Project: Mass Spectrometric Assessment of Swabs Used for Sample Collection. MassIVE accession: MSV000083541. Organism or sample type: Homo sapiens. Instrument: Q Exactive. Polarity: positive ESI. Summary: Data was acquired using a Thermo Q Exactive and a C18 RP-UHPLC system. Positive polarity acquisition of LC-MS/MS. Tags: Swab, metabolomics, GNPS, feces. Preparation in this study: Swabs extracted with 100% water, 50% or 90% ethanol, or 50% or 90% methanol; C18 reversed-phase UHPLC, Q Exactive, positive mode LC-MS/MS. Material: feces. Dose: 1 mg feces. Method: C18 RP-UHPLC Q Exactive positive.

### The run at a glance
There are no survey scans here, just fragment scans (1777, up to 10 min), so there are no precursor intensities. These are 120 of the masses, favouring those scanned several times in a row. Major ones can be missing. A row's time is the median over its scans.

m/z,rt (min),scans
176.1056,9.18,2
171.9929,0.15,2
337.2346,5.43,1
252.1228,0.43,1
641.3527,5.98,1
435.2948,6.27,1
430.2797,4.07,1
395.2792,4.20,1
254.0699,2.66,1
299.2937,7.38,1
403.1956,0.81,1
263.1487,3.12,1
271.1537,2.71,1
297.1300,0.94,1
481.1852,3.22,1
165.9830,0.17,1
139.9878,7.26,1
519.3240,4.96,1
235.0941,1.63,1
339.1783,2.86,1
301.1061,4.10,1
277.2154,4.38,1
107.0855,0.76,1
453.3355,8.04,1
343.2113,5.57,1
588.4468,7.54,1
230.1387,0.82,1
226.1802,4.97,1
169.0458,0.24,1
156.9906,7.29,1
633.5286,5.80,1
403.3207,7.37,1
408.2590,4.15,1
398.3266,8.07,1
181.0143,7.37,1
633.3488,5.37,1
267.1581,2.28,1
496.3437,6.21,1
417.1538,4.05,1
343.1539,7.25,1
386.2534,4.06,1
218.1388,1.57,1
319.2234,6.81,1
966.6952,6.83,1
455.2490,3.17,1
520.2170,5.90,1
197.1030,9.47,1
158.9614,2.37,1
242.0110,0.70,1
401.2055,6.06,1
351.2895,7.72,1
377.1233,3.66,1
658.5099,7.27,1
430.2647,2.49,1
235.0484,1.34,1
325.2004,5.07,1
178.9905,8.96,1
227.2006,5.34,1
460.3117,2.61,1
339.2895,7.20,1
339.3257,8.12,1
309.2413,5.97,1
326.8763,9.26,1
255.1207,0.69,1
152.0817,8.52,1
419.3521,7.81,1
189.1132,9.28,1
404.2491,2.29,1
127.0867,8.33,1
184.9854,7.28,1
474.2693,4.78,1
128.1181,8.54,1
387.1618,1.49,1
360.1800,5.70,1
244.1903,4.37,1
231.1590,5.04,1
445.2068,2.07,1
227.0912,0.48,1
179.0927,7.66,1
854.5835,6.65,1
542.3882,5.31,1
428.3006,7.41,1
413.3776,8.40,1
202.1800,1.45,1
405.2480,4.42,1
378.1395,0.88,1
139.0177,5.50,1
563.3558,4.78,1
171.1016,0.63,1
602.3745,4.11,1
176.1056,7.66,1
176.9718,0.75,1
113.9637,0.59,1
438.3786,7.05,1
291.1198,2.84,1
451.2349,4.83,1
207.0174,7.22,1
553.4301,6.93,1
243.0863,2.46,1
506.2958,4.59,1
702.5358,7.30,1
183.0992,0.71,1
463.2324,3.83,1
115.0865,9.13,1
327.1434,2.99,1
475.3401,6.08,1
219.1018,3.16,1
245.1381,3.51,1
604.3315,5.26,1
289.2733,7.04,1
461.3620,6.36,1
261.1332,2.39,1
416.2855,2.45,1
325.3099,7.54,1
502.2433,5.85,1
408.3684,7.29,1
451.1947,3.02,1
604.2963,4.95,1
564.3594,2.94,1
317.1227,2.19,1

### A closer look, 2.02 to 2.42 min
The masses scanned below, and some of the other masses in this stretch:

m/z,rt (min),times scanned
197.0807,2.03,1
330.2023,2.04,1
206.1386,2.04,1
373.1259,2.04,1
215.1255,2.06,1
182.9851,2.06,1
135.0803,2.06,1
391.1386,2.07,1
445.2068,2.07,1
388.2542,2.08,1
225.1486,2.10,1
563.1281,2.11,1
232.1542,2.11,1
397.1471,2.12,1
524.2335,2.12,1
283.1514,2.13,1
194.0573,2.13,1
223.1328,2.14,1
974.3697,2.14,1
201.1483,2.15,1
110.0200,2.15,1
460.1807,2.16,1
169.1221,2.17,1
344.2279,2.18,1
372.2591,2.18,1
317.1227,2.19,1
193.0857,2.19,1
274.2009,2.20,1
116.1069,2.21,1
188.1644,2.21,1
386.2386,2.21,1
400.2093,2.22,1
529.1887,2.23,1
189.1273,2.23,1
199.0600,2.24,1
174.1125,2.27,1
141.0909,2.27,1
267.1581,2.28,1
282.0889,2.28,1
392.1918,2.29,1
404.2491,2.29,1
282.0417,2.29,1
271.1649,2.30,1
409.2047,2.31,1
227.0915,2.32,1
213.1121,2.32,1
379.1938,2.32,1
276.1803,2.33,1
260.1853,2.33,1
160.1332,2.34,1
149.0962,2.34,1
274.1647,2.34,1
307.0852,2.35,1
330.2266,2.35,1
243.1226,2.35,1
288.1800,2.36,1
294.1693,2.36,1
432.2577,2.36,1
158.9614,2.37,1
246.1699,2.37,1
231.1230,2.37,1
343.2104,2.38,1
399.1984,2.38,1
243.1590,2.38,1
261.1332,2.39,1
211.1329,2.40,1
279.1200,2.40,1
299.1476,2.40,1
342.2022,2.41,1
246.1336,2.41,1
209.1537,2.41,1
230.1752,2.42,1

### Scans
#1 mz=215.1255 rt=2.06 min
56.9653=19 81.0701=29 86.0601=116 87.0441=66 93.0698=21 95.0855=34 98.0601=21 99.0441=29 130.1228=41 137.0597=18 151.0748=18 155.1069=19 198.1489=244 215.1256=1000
No confident match or formula.

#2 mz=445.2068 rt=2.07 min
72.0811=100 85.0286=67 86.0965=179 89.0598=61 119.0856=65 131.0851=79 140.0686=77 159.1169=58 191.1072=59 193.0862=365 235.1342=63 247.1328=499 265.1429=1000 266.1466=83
Precursor loses C6H12O6 to 265.1429. Fragments with one fitting formula: 159.1169 C12H15+, 131.0851 C10H11+, 119.0856 C9H11+, 89.0598 C4H9O2+, 86.0965 C5H12N+, 85.0286 C4H5O2+, 72.0811 C4H10N+. Commonly read as 86.0965 (leucine or isoleucine immonium), though other structures fit.

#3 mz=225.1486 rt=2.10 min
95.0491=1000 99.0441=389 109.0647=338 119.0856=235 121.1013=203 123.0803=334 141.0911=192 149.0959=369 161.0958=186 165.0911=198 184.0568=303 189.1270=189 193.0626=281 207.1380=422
Composition C13H21O3+; not identified further.
Peak formulas, by exact mass: 207.1380 C13H19O2+ | 189.1270 C13H17O+ | 165.0911 C10H13O2+ | 161.0958 C11H13O+ | 149.0959 C10H13O+ | 141.0911 C8H13O2+ | 123.0803 C8H11O+ | 121.1013 C9H13+ | 119.0856 C9H11+ | 109.0647 C7H9O+ | 99.0441 C5H7O2+ | 95.0491 C6H7O+

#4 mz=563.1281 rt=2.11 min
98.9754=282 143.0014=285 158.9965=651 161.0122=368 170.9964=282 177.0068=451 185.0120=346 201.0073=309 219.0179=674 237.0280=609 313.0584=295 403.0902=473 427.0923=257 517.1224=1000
Precursor loses CH2O2 to 517.1224. Formula candidates: C19H33O15P2+, score 0.32.

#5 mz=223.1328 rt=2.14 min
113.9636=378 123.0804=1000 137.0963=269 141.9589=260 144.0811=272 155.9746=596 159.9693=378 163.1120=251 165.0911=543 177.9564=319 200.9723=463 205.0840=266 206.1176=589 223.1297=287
Composition C13H19O3+; not identified further.

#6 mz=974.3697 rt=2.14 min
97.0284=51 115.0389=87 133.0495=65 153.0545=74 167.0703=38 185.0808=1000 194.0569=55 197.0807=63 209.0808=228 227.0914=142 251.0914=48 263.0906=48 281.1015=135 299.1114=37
Best ion formula, uncertain: C40H64NO26+.
Peak formulas, by exact mass: 281.1015 C14H17O6+ | 263.0906 C14H15O5+ | 251.0914 C13H15O5+ | 227.0914 C11H15O5+ | 209.0808 C11H13O4+ | 197.0807 C10H13O4+ | 185.0808 C9H13O4+ | 153.0545 C8H9O3+ | 133.0495 C5H9O4+ | 115.0389 C5H7O3+ | 97.0284 C5H5O2+

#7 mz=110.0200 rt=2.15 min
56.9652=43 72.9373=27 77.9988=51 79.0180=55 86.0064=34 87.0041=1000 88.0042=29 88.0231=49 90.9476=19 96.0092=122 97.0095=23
Likely inorganic or metal-containing ion.

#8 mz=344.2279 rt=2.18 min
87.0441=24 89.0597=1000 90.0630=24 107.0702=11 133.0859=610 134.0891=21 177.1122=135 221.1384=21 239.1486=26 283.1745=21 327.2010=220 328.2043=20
Best structure, with high confidence: heptaethylene glycol, OCCOCCOCCOCCOCCOCCOCCO (C14H30O8, [M+NH4]+). Class: Organooxygen compounds.
Peak formulas, by exact mass: 327.2010 C14H31O8+ | 177.1122 C8H17O4+ from *CCOCCOCCOCCO | 133.0859 C6H13O3+ from *CCOCCOCCO | 89.0597 C4H9O2+ from *CCOCCO
Structure candidates for C14H30O8 [M+NH4]+, most likely first: heptaethylene glycol, OCCOCCOCCOCCOCCOCCOCCO: 96% | something else: 4%

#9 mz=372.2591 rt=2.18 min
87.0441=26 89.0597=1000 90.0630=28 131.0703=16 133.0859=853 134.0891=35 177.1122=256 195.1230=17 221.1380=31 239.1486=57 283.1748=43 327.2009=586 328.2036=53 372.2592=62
Likely formula C16H34O8 ([M+NH4]+, ion C16H38NO8+).
Peak formulas, by exact mass: 372.2592 C16H38NO8+ precursor | 327.2009 C14H31O8+ | 283.1748 C12H27O7+ | 239.1486 C10H23O6+ | 177.1122 C8H17O4+ | 133.0859 C6H13O3+ | 89.0597 C4H9O2+
Structure candidates for C16H34O8 [M+NH4]+, most likely first: CCOCCOCCOCCOCCOCCOCCOCCO: 20% | something else: 80%

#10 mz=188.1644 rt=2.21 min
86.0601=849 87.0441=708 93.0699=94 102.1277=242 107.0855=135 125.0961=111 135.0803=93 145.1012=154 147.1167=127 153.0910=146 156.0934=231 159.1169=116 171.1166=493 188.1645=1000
Likely formula C10H21NO2 ([M+H]+, ion C10H22NO2+).
Peak formulas, by exact mass: 188.1645 C10H22NO2+ precursor | 125.0961 C8H13O+ | 107.0855 C8H11+ | 102.1277 C6H16N+ | 93.0699 C7H9+ | 87.0441 C4H7O2+ | 86.0601 C4H8NO+

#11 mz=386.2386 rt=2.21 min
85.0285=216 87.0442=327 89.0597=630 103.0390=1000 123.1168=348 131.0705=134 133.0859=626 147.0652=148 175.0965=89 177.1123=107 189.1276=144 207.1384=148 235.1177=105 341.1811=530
Likely formula C16H32O9 ([M+NH4]+, ion C16H36NO9+).
Peak formulas, by exact mass: 341.1811 C14H29O9+ | 207.1384 C13H19O2+ | 189.1276 C13H17O+ | 177.1123 C8H17O4+ | 175.0965 C8H15O4+ | 147.0652 C6H11O4+ | 133.0859 C6H13O3+ | 131.0705 C6H11O3+ | 123.1168 C9H15+ | 103.0390 C4H7O3+ | 89.0597 C4H9O2+ | 87.0442 C4H7O2+ | 85.0285 C4H5O2+
Structure candidates for C16H32O9 [M+NH4]+, most likely first: CCOC(=O)COCCOCCOCCOCCOCCOCCO: 14% | something else: 86%

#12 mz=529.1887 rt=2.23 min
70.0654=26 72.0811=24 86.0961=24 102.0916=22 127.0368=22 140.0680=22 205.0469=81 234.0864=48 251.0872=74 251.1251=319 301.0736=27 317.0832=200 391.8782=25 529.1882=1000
Composition C22H34NaO13+; not identified further. A better scan would help confirm this.
Peak formulas, by exact mass: 529.1882 C22H34NaO13+ precursor | 317.0832 C11H18NaO9+ | 251.1251 C12H20NaO4+ | 234.0864 C11H15NaO4+• | 205.0469 C9H10NaO4+ | 127.0368 C4H8NaO3+
Structure candidates for C22H34O13 [M+Na]+, most likely first: COc1ccc(CCOC2OC(COC3OC(CO)C(O)C(O)C3O)C(O)C(O)C2O)cc1OC: 7% | COc1cc(CCCOC2OC(CO)C(O)C(O)C2O)ccc1OC1OC(CO)C(O)C(O)C1O: 3% | something else: 90%

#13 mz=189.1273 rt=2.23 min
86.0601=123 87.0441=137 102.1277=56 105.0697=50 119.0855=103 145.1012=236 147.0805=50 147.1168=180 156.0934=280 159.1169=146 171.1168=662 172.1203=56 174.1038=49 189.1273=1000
Composition C13H17O+; not identified further.
Peak formulas, by exact mass: 189.1273 C13H17O+ precursor | 171.1168 C13H15+ | 159.1169 C12H15+ | 156.0934 C12H12+• | 147.1168 C11H15+ | 147.0805 C10H11O+ | 145.1012 C11H13+ | 119.0855 C9H11+ | 105.0697 C8H9+

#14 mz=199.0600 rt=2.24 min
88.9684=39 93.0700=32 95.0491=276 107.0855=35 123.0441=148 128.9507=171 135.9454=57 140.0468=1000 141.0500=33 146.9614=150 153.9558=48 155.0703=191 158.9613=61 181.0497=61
[M+H]+ of C9H10O5. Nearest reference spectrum Syringic acid, c1(O)c(OC)cc(C(=O)O)cc1OC; the fit is partial, so an isomer is as likely. Compound class: Benzenoids > Benzene and substituted derivatives.
Peak formulas, by exact mass: 181.0497 C9H9O4+ | 155.0703 C8H11O3+ | 140.0468 C7H8O3+• | 123.0441 C7H7O2+ | 95.0491 C6H7O+

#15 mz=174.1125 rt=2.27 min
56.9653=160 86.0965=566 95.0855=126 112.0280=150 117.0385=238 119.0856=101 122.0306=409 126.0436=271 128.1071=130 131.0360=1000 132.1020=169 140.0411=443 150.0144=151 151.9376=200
Likely formula C8H15NO3 ([M+H]+, ion C8H16NO3+). Much of the strong signal is not assigned to this ion.

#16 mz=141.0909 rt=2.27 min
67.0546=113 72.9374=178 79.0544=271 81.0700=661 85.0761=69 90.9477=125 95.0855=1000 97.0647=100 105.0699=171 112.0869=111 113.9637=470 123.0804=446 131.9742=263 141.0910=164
Composition C8H13O2+; not identified further.
Peak formulas, by exact mass: 141.0910 C8H13O2+ precursor | 123.0804 C8H11O+ | 105.0699 C8H9+ | 97.0647 C6H9O+ | 95.0855 C7H11+ | 81.0700 C6H9+ | 79.0544 C6H7+ | 67.0546 C5H7+

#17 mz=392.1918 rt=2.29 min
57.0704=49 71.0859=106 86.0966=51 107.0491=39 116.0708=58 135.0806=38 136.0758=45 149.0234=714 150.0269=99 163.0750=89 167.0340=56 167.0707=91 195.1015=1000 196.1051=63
Likely formula C17H26O9 ([M+NH4]+, ion C17H30NO9+).
Peak formulas, by exact mass: 195.1015 C11H15O3+ | 167.0707 C9H11O3+ | 167.0340 C8H7O4+ | 163.0750 C10H11O2+ | 149.0234 C8H5O3+ | 71.0859 C5H11+ | 57.0704 C4H9+
Structure candidates for C17H26O9 [M+NH4]+, most likely first: CCC(O)c1cc(OC)c(OC2OC(CO)C(O)C(O)C2O)c(OC)c1: 26% | something else: 74%

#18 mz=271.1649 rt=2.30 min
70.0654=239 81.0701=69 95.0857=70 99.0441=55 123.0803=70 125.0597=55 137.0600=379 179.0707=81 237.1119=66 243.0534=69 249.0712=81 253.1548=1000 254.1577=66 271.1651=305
Best ion formula, uncertain: C13H23N2O4+.
Peak formulas, by exact mass: 271.1651 C13H23N2O4+ precursor | 253.1548 C13H21N2O3+ | 179.0707 C10H11O3+ | 137.0600 C8H9O2+ | 125.0597 C7H9O2+ | 123.0803 C8H11O+ | 99.0441 C5H7O2+ | 95.0857 C7H11+ | 81.0701 C6H9+ | 70.0654 C4H8N+

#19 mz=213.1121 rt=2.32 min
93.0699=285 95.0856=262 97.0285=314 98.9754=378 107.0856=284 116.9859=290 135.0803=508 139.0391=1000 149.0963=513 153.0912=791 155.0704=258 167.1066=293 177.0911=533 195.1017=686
Composition C11H17O4+; not identified further.
Peak formulas, by exact mass: 195.1017 C11H15O3+ | 177.0911 C11H13O2+ | 167.1066 C10H15O2+ | 155.0704 C8H11O3+ | 153.0912 C9H13O2+ | 149.0963 C10H13O+ | 139.0391 C7H7O3+ | 135.0803 C9H11O+ | 107.0856 C8H11+ | 97.0285 C5H5O2+ | 95.0856 C7H11+ | 93.0699 C7H9+

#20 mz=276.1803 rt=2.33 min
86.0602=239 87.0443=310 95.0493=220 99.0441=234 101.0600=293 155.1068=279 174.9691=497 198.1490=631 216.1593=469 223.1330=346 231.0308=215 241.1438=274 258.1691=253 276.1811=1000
Best ion formula, uncertain: C13H26NO5+.
Peak formulas, by exact mass: 276.1811 C13H26NO5+ precursor | 258.1691 C13H24NO4+ | 241.1438 C13H21O4+ | 223.1330 C13H19O3+ | 216.1593 C11H22NO3+ | 198.1490 C11H20NO2+ | 155.1068 C9H15O2+ | 101.0600 C5H9O2+ | 99.0441 C5H7O2+ | 95.0493 C6H7O+ | 87.0443 C4H7O2+ | 86.0602 C4H8NO+

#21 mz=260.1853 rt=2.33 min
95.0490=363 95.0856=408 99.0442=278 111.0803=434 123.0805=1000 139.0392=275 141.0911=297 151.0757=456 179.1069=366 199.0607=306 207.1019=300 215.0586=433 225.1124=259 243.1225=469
Likely formula C13H22O4 ([M+NH4]+, ion C13H26NO4+).
Peak formulas, by exact mass: 179.1069 C11H15O2+ | 141.0911 C8H13O2+ | 139.0392 C7H7O3+ | 123.0805 C8H11O+ | 111.0803 C7H11O+ | 99.0442 C5H7O2+ | 95.0856 C7H11+ | 95.0490 C6H7O+

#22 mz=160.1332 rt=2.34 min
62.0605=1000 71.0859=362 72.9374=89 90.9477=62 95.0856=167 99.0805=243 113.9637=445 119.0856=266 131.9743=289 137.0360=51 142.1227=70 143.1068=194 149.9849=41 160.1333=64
Composition C8H18NO2+; not identified further. Class: Organonitrogen compounds.
Peak formulas, by exact mass: 160.1333 C8H18NO2+ precursor | 143.1068 C8H15O2+ | 142.1227 C8H16NO+ | 99.0805 C6H11O+ | 95.0856 C7H11+ | 71.0859 C5H11+ | 62.0605 C2H8NO+

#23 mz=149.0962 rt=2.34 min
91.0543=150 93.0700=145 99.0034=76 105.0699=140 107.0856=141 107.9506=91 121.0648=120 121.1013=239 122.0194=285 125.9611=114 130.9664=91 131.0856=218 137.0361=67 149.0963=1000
Composition C10H13O+; not identified further.
Peak formulas, by exact mass: 149.0963 C10H13O+ precursor | 131.0856 C10H11+ | 121.1013 C9H13+ | 121.0648 C8H9O+ | 107.0856 C8H11+ | 105.0699 C8H9+ | 93.0700 C7H9+ | 91.0543 C7H7+

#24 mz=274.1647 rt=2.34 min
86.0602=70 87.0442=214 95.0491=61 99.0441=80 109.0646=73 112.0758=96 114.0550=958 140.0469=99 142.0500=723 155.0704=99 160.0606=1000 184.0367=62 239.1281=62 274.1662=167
Likely formula C13H23NO5 ([M+H]+, ion C13H24NO5+). Class: Carboxylic acids and derivatives.
Peak formulas, by exact mass: 274.1662 C13H24NO5+ precursor | 239.1281 C13H19O4+ | 160.0606 C6H10NO4+ | 155.0704 C8H11O3+ | 142.0500 C6H8NO3+ | 114.0550 C5H8NO2+ | 112.0758 C6H10NO+ | 109.0646 C7H9O+ | 99.0441 C5H7O2+ | 95.0491 C6H7O+ | 87.0442 C4H7O2+ | 86.0602 C4H8NO+

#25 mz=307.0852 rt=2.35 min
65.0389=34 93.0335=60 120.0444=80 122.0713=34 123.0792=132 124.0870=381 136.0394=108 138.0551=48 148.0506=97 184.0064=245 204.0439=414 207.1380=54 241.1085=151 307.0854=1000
Likely Cc1cc(C)nc(NS(=O)(=O)c2ccc(NC=O)cc2)n1 (C13H14N4O3S, [M+H]+). Class: Benzene and substituted derivatives.
Peak formulas, by exact mass: 307.0854 C13H15N4O3S+ precursor | 241.1085 C13H13N4O+ | 204.0439 C6H10N3O3S+ | 184.0064 C7H6NO3S+ from *S(=O)(=O)c1ccc(NC=O)cc1 | 148.0506 C7H6N3O+ | 138.0551 C7H8NO2+ | 136.0394 C7H6NO2+ | 124.0870 C6H10N3+ from *Nc1nc(C)cc(C)n1 | 123.0792 C6H9N3+• | 122.0713 C6H8N3+ from *Nc1nc(C)cc(C)n1 | 120.0444 C7H6NO+ from *c1ccc(NC=O)cc1 | 93.0335 C6H5O+ | 65.0389 C5H5+
Structure candidates for C13H14N4O3S [M+H]+, most likely first: Cc1cc(C)nc(NS(=O)(=O)c2ccc(NC=O)cc2)n1: 73% | something else: 27%

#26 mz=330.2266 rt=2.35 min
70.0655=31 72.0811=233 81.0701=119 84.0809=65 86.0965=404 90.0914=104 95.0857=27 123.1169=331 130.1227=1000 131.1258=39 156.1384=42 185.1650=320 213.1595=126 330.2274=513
Likely formula C17H31NO5 ([M+H]+, ion C17H32NO5+). A better scan would help confirm this.
Peak formulas, by exact mass: 330.2274 C17H32NO5+ precursor | 156.1384 C9H18NO+ | 130.1227 C7H16NO+ | 123.1169 C9H15+ | 90.0914 C4H12NO+ | 86.0965 C5H12N+ | 84.0809 C5H10N+ | 81.0701 C6H9+ | 72.0811 C4H10N+

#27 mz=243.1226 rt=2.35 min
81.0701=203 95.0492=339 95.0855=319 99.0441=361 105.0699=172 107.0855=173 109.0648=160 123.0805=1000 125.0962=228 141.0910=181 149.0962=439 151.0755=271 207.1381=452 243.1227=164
Likely formula C12H18O5 ([M+H]+, ion C12H19O5+).
Peak formulas, by exact mass: 243.1227 C12H19O5+ precursor | 151.0755 C9H11O2+ | 149.0962 C10H13O+ | 141.0910 C8H13O2+ | 125.0962 C8H13O+ | 123.0805 C8H11O+ | 109.0648 C7H9O+ | 107.0855 C8H11+ | 105.0699 C8H9+ | 99.0441 C5H7O2+ | 95.0855 C7H11+ | 95.0492 C6H7O+ | 81.0701 C6H9+

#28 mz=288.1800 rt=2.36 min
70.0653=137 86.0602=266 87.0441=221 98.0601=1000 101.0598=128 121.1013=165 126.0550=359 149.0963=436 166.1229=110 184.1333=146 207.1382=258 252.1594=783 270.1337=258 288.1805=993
Likely formula C14H25NO5 ([M+H]+, ion C14H26NO5+).
Peak formulas, by exact mass: 288.1805 C14H26NO5+ precursor | 252.1594 C14H22NO3+ | 207.1382 C13H19O2+ | 184.1333 C10H18NO2+ | 166.1229 C10H16NO+ | 149.0963 C10H13O+ | 126.0550 C6H8NO2+ | 121.1013 C9H13+ | 101.0598 C5H9O2+ | 98.0601 C5H8NO+ | 87.0441 C4H7O2+ | 86.0602 C4H8NO+ | 70.0653 C4H8N+

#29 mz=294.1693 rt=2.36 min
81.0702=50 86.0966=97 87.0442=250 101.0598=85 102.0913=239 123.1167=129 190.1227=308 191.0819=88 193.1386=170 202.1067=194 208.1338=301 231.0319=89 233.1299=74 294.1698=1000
Composition C16H24NO4+; not identified further.
Peak formulas, by exact mass: 294.1698 C16H24NO4+ precursor | 208.1338 C12H18NO2+ | 202.1067 C9H16NO4+ | 190.1227 C12H16NO+ | 123.1167 C9H15+ | 102.0913 C5H12NO+ | 101.0598 C5H9O2+ | 87.0442 C4H7O2+ | 86.0966 C5H12N+ | 81.0702 C6H9+

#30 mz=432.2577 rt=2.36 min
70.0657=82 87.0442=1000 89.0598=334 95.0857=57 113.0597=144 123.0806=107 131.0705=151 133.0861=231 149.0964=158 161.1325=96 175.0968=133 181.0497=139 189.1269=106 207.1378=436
Fragments with one fitting formula: 161.1325 C12H17+, 149.0964 C10H13O+, 133.0861 C6H13O3+, 131.0705 C6H11O3+, 123.0806 C8H11O+, 95.0857 C7H11+, 89.0598 C4H9O2+, 87.0442 C4H7O2+, 70.0657 C4H8N+. Commonly read as 133.0861 (polyethylene glycol unit), 89.0598 (polyethylene glycol unit), though other structures fit. Formula candidates: C21H38NO8+, score 0.36.

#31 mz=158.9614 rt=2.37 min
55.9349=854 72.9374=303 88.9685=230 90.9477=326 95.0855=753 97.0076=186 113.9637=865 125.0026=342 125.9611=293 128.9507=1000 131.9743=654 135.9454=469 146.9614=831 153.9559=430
Likely salt cluster ion.

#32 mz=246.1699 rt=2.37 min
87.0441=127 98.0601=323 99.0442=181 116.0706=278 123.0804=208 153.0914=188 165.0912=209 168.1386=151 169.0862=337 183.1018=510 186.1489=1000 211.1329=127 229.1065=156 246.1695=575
Composition C12H24NO4+; not identified further.
Peak formulas, by exact mass: 246.1695 C12H24NO4+ precursor | 211.1329 C12H19O3+ | 186.1489 C10H20NO2+ | 183.1018 C10H15O3+ | 169.0862 C9H13O3+ | 168.1386 C10H18NO+ | 165.0912 C10H13O2+ | 153.0914 C9H13O2+ | 123.0804 C8H11O+ | 116.0706 C5H10NO2+ | 99.0442 C5H7O2+ | 98.0601 C5H8NO+ | 87.0441 C4H7O2+

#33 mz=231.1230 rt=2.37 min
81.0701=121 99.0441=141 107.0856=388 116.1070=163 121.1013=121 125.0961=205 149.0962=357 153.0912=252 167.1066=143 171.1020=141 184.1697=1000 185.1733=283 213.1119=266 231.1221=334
Best ion formula, uncertain: C11H19O5+.
Peak formulas, by exact mass: 231.1221 C11H19O5+ precursor | 213.1119 C11H17O4+ | 171.1020 C9H15O3+ | 167.1066 C10H15O2+ | 153.0912 C9H13O2+ | 149.0962 C10H13O+ | 125.0961 C8H13O+ | 121.1013 C9H13+ | 107.0856 C8H11+ | 99.0441 C5H7O2+ | 81.0701 C6H9+

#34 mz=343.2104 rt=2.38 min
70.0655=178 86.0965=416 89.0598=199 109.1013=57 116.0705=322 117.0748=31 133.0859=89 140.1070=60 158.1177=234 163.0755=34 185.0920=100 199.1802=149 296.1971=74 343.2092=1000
Fragments with one fitting formula: 158.1177 C8H16NO2+, 116.0705 C5H10NO2+, 109.1013 C8H13+, 89.0598 C4H9O2+, 86.0965 C5H12N+, 70.0655 C4H8N+. Commonly read as 89.0598 (polyethylene glycol unit), 86.0965 (leucine or isoleucine immonium), 70.0655 (proline immonium), though other structures fit.

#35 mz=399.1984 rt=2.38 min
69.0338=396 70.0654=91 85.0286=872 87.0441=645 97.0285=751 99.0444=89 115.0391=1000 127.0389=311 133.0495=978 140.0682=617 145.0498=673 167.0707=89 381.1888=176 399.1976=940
Best ion formula, uncertain: C18H32NaO8+. A better scan would help confirm this.
Peak formulas, by exact mass: 399.1976 C18H32NaO8+ precursor | 381.1888 C18H30NaO7+ | 167.0707 C9H11O3+ | 145.0498 C6H9O4+ | 133.0495 C5H9O4+ | 127.0389 C6H7O3+ | 115.0391 C5H7O3+ | 99.0444 C5H7O2+ | 97.0285 C5H5O2+ | 87.0441 C4H7O2+ | 85.0286 C4H5O2+ | 69.0338 C4H5O+

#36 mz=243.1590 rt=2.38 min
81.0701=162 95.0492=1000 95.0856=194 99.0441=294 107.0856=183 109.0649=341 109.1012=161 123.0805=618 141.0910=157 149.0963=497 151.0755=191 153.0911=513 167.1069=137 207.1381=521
Comes out with scan 21, and the two masses fit one molecule, C13H22O4, as [M+NH4]+ there and [M+H]+ here. The ion is then C13H23O4+.
Peak formulas, by exact mass: 207.1381 C13H19O2+ | 167.1069 C10H15O2+ | 153.0911 C9H13O2+ | 149.0963 C10H13O+ | 141.0910 C8H13O2+ | 123.0805 C8H11O+ | 109.1012 C8H13+ | 109.0649 C7H9O+ | 107.0856 C8H11+ | 99.0441 C5H7O2+ | 95.0856 C7H11+ | 95.0492 C6H7O+ | 81.0701 C6H9+

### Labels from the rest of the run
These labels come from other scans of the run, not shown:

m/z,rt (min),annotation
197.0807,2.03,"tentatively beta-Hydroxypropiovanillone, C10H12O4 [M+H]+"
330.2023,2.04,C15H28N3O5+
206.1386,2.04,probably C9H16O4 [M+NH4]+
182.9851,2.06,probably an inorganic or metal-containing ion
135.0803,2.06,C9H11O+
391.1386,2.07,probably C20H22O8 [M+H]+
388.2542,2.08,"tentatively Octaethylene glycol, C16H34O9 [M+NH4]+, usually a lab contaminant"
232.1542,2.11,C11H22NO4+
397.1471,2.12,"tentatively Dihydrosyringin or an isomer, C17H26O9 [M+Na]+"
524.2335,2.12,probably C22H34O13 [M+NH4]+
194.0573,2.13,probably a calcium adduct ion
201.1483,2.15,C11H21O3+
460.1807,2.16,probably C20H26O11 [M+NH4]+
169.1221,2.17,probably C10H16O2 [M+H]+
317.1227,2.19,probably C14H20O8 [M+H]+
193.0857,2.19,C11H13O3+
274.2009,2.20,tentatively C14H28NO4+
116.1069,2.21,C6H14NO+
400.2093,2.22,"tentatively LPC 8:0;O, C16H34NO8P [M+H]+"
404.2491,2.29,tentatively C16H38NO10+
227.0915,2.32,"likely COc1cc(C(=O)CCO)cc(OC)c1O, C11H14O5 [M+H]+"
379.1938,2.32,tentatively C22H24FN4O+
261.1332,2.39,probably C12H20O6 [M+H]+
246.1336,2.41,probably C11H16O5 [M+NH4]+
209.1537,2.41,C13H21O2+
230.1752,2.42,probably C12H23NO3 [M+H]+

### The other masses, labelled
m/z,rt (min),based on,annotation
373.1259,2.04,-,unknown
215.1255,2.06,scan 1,unknown
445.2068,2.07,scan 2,unknown
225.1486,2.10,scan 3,C13H21O3+
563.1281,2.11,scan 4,unknown
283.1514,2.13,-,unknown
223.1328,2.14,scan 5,probably C13H19O3+
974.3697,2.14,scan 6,tentatively C40H64NO26+
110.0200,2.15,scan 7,probably an inorganic or metal-containing ion
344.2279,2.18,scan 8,"heptaethylene glycol, C14H30O8 [M+NH4]+, usually a lab contaminant"
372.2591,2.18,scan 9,"probably C16H34O8 [M+NH4]+, in a PEG-type series, so probably a contaminant"
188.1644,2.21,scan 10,probably C10H21NO2 [M+H]+
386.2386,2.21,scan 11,probably C16H32O9 [M+NH4]+
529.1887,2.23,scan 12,probably C22H34NaO13+
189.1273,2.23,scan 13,C13H17O+
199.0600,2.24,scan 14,"tentatively Syringic acid or an isomer, C9H10O5 [M+H]+"
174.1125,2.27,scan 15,probably C8H15NO3 [M+H]+ (the spectrum may be mixed)
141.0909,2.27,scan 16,C8H13O2+
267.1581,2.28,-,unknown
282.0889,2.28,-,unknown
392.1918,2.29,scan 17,probably C17H26O9 [M+NH4]+
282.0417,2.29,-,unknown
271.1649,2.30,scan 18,tentatively C13H23N2O4+
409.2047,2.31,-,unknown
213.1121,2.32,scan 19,C11H17O4+
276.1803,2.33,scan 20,tentatively C13H26NO5+
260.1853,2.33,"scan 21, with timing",probably [M+NH4]+ of the molecule that gives 243.1590 (C13H22O4)
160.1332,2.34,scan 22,C8H18NO2+
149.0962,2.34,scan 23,C10H13O+
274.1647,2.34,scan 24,probably C13H23NO5 [M+H]+
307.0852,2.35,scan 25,"likely Cc1cc(C)nc(NS(=O)(=O)c2ccc(NC=O)cc2)n1, C13H14N4O3S [M+H]+"
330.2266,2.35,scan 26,probably C17H31NO5 [M+H]+
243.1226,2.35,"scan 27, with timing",probably [M+H-H2O]+ of the molecule that gives 261.1332 (C12H20O6)
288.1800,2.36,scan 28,probably C14H25NO5 [M+H]+
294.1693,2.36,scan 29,C16H24NO4+
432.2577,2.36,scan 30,unknown
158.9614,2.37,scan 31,probably a salt cluster ion
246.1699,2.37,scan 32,C12H24NO4+
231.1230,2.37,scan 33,tentatively C11H19O5+
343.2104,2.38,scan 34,unknown
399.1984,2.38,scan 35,tentatively C18H32NaO8+
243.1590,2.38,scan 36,probably C13H22O4 [M+H]+
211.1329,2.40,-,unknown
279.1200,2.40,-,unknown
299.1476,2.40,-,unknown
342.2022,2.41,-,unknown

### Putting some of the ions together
- At 2.38 min, 2 masses probably come from one molecule, C13H22O4: 243.1590 [M+H]+ and 260.1853 [M+NH4]+.
- At 2.39 min, 2 masses probably come from one molecule, C12H20O6: 261.1332 [M+H]+ and 243.1226 [M+H-H2O]+.